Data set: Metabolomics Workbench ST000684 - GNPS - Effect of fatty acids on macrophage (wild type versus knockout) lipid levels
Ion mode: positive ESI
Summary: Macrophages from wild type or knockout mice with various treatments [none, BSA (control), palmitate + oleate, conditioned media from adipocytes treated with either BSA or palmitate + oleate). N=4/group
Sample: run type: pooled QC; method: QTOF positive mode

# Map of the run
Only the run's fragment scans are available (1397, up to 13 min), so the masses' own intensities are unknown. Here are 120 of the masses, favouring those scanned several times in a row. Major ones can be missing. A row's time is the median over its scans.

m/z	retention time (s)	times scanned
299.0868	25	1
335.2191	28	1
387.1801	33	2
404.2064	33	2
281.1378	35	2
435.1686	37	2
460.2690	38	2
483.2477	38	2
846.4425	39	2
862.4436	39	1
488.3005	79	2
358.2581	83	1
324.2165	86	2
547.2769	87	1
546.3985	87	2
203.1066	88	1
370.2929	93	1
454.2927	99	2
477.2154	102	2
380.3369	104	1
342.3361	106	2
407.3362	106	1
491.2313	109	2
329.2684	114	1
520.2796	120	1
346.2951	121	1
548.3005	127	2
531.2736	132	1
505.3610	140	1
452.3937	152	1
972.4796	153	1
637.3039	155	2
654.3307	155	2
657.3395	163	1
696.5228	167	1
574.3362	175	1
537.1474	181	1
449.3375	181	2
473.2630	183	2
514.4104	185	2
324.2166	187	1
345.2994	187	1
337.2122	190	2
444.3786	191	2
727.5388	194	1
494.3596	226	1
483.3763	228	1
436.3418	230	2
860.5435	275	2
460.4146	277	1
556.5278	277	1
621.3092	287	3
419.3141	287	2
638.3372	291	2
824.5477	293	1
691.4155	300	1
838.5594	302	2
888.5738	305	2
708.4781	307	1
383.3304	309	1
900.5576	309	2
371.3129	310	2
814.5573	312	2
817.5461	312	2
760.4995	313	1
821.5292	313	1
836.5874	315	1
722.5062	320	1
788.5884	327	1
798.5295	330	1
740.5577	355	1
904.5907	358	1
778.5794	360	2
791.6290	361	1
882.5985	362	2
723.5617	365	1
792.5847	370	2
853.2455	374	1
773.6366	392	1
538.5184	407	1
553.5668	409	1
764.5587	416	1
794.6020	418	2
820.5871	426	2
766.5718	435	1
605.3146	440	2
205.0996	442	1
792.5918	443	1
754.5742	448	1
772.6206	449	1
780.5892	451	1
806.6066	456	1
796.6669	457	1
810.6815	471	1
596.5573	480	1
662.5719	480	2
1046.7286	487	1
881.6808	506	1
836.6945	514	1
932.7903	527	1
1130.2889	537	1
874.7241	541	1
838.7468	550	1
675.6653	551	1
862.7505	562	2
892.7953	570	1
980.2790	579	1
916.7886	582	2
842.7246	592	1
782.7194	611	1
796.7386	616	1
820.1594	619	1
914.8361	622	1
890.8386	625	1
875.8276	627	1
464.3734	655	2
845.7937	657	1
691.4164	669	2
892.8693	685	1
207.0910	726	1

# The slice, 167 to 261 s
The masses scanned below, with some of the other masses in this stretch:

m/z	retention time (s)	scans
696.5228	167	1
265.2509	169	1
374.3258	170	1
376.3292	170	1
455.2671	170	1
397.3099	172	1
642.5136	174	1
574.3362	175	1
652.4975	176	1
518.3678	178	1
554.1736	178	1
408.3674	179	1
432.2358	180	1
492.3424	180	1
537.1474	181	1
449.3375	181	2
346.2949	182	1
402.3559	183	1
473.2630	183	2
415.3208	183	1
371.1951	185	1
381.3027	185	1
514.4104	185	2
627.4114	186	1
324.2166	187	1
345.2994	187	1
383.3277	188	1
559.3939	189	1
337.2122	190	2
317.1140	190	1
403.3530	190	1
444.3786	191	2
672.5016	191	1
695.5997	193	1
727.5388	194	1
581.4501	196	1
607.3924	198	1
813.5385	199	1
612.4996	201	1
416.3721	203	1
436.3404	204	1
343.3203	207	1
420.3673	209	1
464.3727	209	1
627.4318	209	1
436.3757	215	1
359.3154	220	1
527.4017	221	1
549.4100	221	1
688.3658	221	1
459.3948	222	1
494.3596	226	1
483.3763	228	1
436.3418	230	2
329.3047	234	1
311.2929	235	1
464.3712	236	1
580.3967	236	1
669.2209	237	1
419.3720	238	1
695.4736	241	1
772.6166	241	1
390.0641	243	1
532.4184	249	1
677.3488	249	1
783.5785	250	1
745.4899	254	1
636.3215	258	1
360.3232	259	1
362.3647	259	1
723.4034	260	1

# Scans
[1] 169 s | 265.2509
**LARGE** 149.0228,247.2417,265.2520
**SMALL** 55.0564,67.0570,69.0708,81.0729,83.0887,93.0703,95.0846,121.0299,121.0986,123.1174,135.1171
Composition C18H33O+; not identified further. Possibly formed in the source. (p = 0.98).
Peak formulas, by exact mass:
265.2520 = C18H33O+ (precursor)
247.2417 = C18H31+ (loss of H2O)
135.1171 = C10H15+
123.1174 = C9H15+
95.0846 = C7H11+
93.0703 = C7H9+
69.0708 = C5H9+

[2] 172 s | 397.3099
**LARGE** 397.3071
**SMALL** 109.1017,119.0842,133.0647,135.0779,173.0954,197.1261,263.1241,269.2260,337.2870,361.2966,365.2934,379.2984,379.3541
Composition C27H41O2+; not identified further. (p = 0.96).
Peak formulas, by exact mass:
397.3071 = C27H41O2+ (precursor)
379.2984 = C27H39O+ (loss of H2O)
337.2870 = C25H37+ (loss of C2H4O2)
269.2260 = C20H29+
173.0954 = C12H13O+
133.0647 = C9H9O+
119.0842 = C9H11+
109.1017 = C8H13+

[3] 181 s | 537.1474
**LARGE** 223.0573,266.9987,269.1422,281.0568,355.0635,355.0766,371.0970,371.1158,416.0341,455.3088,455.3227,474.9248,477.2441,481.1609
Likely siloxane background ion. This scan alone may not settle the call. (p = 0.93)

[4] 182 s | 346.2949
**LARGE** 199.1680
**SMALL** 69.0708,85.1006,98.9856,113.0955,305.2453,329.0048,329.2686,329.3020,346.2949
Ion C19H40NO4+, likely [M+NH4]+ of C19H36O4; structure open. (p = 0.98).
Candidates for C19H36O4 [M+NH4]+, with the chance of each:
(3-heptanoyloxy-2,2-dimethylpropyl) heptanoate, CCCCCCC(=O)OCC(C)(C)COC(=O)CCCCCC (0.28)
4-heptanoyloxypentan-2-yl heptanoate, CCCCCCC(=O)OC(C)CC(C)OC(=O)CCCCCC (0.06)
5-heptanoyloxypentyl heptanoate, CCCCCCC(=O)OCCCCCOC(=O)CCCCCC (0.04)
not listed (0.62)
Peak formulas, by exact mass:
346.2949 = C19H40NO4+ (precursor)
329.2686 = C19H37O4+ (loss of NH3)
199.1680 = C12H23O2+
113.0955 = C7H13O+

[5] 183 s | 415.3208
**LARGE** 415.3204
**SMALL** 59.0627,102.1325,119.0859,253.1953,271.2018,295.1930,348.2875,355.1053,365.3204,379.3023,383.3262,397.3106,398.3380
Composition C27H43O3+; not identified further.

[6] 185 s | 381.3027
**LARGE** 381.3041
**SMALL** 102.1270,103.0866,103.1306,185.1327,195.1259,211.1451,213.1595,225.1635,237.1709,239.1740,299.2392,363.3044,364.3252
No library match. No formula scored well. Fragments with one fitting formula: 103.0866 C4H11N2O+, 102.1270 C6H16N+.

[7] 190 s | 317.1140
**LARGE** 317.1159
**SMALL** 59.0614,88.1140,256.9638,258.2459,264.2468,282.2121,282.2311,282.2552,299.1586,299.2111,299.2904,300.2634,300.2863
Ion formula probably C16H22KO4+. Another ion of the same compound would help confirm this.

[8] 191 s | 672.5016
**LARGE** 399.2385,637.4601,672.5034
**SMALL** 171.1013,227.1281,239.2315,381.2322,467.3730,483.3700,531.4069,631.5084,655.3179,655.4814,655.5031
Composition C37H70NO9+; not identified further. (p = 0.98). Class: Glycerolipids.
Peak formulas, by exact mass:
672.5034 = C37H70NO9+ (precursor)
483.3700 = C28H51O6+
467.3730 = C28H51O5+
399.2385 = C21H35O7+
227.1281 = C12H19O4+
171.1013 = C9H15O3+

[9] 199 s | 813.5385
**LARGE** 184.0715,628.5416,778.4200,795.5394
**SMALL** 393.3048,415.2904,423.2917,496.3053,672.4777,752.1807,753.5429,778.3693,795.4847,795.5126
A weak lead: PS 37:5, C43H74NO10P, [M+NH4]+. (p = 0.66).
Peak formulas, by exact mass:
628.5416 = C37H75NO4P+
415.2904 = C18H44N2O6P+

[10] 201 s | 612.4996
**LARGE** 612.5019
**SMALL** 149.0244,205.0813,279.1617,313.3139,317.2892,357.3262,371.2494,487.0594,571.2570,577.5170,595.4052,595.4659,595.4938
Ion formula probably C39H66NO4+.

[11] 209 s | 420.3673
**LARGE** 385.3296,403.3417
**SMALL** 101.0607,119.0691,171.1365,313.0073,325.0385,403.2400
Ion C23H50NO5+, likely [M+NH4]+ of C23H46O5; structure open. (p = 0.95).
Candidates for C23H46O5 [M+NH4]+, with the chance of each:
[3-hydroxy-2,2-bis(hydroxymethyl)propyl] octadecanoate, CCCCCCCCCCCCCCCCCC(=O)OCC(CO)(CO)CO (0.07)
CC(C)CCCCCCCCCCCCCCC(=O)OCC(CO)(CO)CO (0.05)
not listed (0.88)
Peak formulas, by exact mass:
403.3417 = C23H47O5+ (loss of NH3)
385.3296 = C23H45O4+ (loss of H2O + NH3)

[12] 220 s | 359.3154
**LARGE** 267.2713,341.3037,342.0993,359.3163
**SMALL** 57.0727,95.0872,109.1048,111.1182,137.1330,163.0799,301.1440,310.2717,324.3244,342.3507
A weak lead: MG 18:0, C21H42O4, [M+H]+. This scan alone may not settle the call. (p = 0.67).
Peak formulas, by exact mass:
359.3163 = C21H43O4+ (precursor)
341.3037 = C21H41O3+ (loss of H2O)

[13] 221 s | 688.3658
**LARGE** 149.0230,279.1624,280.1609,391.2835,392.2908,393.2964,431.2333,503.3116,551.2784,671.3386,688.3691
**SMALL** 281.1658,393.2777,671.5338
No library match. No formula scored well. Losses from the precursor: NH3 to 671.3386.

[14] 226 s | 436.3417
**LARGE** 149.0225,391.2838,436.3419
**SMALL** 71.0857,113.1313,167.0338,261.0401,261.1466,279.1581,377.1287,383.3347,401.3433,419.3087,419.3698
Ion C26H46NO4+, likely [M+NH4]+ of C26H42O4; structure open. (p = 0.92). Class: Benzene and substituted derivatives.
Peak formulas, by exact mass:
436.3419 = C26H46NO4+ (precursor)
391.2838 = C24H39O4+ (loss of C2H7N)
279.1581 = C16H23O4+
167.0338 = C8H7O4+
149.0225 = C8H5O3+
113.1313 = C8H17+

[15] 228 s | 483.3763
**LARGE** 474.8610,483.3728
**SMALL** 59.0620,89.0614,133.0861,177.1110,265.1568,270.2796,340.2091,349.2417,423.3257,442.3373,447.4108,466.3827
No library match. No formula scored well. Fragments with one fitting formula: 133.0861 C6H13O3+. Commonly read as 133.0861 (polyethylene glycol unit), though other structures fit.

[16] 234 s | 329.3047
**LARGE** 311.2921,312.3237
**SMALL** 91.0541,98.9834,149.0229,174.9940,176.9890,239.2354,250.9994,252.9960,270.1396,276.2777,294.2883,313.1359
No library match. No formula scored well. Losses from the precursor: H2O to 311.2921. Fragments with one fitting formula: 91.0541 C7H7+.

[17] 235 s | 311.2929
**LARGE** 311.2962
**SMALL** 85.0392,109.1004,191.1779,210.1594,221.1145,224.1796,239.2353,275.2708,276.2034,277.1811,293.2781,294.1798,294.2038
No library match. No formula scored well. Losses from the precursor: 2 H2O to 275.2708. Fragments with one fitting formula: 109.1004 C8H13+, 85.0392 C3H5N2O+.

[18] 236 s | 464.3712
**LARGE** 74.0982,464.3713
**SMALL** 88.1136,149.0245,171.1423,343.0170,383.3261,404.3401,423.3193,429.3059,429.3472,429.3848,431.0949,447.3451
Ion formula probably C26H51NNaO4+. Another ion of the same compound would help confirm this.

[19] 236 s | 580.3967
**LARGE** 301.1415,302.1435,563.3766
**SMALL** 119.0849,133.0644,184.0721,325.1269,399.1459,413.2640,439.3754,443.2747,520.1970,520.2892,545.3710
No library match. No formula scored well. Losses from the precursor: C2H8NO4P to 439.3754. Fragments with one fitting formula: 119.0849 C9H11+.

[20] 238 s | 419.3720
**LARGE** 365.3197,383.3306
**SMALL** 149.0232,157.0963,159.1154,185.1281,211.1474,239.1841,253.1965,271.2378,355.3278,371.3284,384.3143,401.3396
Ion formula probably C24H51O5+. Another ion of the same compound would help confirm this. Much of the strong signal is not assigned to this ion.

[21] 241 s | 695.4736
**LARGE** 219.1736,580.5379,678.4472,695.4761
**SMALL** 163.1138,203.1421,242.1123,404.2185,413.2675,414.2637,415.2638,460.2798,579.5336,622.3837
Ion formula probably C40H63N4O6+. (p = 0.67).
Peak formulas, by exact mass:
695.4761 = C40H63N4O6+ (precursor)
678.4472 = C40H60N3O6+ (loss of NH3)
622.3837 = C36H52N3O6+ (loss of C4H11N)
460.2798 = C25H38N3O5+
242.1123 = C10H16N3O4+
219.1736 = C15H23O+

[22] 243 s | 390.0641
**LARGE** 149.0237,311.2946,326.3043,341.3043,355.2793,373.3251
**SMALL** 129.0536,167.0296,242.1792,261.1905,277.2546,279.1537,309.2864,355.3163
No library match. No formula scored well.

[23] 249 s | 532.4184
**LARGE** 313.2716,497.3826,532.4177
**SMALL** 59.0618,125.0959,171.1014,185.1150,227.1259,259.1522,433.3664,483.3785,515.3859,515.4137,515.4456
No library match. Tentative formulas, best first: C29H58NO7+ 0.36. Losses from the precursor: H2O + NH3 to 497.3826.

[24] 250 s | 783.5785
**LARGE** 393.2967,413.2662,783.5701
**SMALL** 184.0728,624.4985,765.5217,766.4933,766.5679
Ion C46H80NaO8+, likely [M+Na]+ of C46H80O8; structure open. (p = 0.83)

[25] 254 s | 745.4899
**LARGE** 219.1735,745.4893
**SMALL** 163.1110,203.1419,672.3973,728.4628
Tentatively CC(C)(C)c1cc(Cn2c(=O)n(Cc3cc(C(C)(C)C)c(O)c(C(C)(C)C)c3)c(=O)n(Cc3cc(C(C)(C)C)c(O)c(C(C)(C)C)c3)c2=O)ccc1O (C44H61N3O6, [M+NH4]+). (p = 0.67). Class: Benzene and substituted derivatives.
Candidates for C44H61N3O6 [M+NH4]+, with the chance of each:
CC(C)(C)c1cc(Cn2c(=O)n(Cc3cc(C(C)(C)C)c(O)c(C(C)(C)C)c3)c(=O)n(Cc3cc(C(C)(C)C)c(O)c(C(C)(C)C)c3)c2=O)ccc1O (0.67)
not listed (0.33)
Peak formulas, by exact mass:
745.4893 = C44H65N4O6+ (precursor)
728.4628 = C44H62N3O6+ (loss of NH3)
219.1735 = C15H23O+
163.1110 = C11H15O+

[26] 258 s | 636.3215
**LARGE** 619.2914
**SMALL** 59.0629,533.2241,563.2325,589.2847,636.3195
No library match. Tentative formulas, best first: C29H50NO14+ 0.39; C42H42N3O3+ 0.11. Losses from the precursor: NH3 to 619.2914.

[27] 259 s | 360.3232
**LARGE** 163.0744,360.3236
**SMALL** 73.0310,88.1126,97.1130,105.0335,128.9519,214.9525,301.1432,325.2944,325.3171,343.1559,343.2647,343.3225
Ion formula probably C22H43NNaO+. Another ion of the same compound would help confirm this.

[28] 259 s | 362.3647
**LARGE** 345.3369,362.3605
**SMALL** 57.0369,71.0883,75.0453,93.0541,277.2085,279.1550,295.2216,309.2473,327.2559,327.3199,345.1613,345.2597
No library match. No formula scored well. Losses from the precursor: NH3 to 345.3369. Fragments with one fitting formula: 93.0541 C3H9O3+.

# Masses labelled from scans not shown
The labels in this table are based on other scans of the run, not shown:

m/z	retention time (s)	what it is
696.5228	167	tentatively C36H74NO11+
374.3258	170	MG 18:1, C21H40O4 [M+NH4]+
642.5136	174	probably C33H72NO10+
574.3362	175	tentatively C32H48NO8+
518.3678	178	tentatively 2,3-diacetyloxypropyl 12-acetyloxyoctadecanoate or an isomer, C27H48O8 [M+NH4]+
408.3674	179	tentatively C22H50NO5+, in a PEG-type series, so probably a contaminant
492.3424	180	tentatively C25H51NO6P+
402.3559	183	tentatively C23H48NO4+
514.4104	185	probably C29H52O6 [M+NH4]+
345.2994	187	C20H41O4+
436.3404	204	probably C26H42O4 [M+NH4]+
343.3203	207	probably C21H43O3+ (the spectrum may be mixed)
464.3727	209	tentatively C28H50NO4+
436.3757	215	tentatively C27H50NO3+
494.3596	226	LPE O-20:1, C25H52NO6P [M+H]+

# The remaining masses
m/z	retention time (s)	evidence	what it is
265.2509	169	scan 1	C18H33O+
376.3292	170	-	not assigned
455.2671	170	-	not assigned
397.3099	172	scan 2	C27H41O2+
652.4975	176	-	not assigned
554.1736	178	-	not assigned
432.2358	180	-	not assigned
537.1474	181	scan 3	probably a siloxane background ion
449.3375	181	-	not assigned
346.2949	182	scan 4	probably C19H36O4 [M+NH4]+
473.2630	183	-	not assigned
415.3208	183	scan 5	probably C27H43O3+
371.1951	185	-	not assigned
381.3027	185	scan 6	not assigned
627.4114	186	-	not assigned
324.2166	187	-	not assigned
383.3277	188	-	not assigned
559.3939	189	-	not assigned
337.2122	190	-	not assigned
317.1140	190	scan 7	tentatively C16H22KO4+
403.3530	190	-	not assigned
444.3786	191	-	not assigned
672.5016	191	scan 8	C37H70NO9+
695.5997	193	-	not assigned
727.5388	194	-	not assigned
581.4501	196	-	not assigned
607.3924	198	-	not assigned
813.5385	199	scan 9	tentatively PS 37:5, C43H74NO10P [M+NH4]+
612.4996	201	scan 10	tentatively C39H66NO4+
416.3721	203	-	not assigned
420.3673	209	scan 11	probably C23H46O5 [M+NH4]+
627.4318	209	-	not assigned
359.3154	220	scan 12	tentatively MG 18:0, C21H42O4 [M+H]+
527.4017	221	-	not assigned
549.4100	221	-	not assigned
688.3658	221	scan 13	not assigned
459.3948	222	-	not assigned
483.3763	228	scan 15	not assigned
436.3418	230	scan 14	probably C26H42O4 [M+NH4]+
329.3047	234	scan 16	not assigned
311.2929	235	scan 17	not assigned
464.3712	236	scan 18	tentatively C26H51NNaO4+
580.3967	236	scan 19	not assigned
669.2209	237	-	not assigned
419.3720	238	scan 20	tentatively C24H51O5+ (the spectrum may be mixed)
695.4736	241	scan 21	tentatively C40H63N4O6+
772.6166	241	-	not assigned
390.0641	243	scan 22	not assigned
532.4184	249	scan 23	not assigned
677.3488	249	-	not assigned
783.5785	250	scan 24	probably C46H80O8 [M+Na]+
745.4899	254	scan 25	tentatively CC(C)(C)c1cc(Cn2c(=O)n(Cc3cc(C(C)(C)C)c(O)c(C(C)(C)C)c3)c(=O)n(Cc3cc(C(C)(C)C)c(O)c(C(C)(C)C)c3)c2=O)ccc1O, C44H61N3O6 [M+NH4]+, usually a lab contaminant
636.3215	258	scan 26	not assigned
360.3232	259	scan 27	tentatively C22H43NNaO+
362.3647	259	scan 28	not assigned
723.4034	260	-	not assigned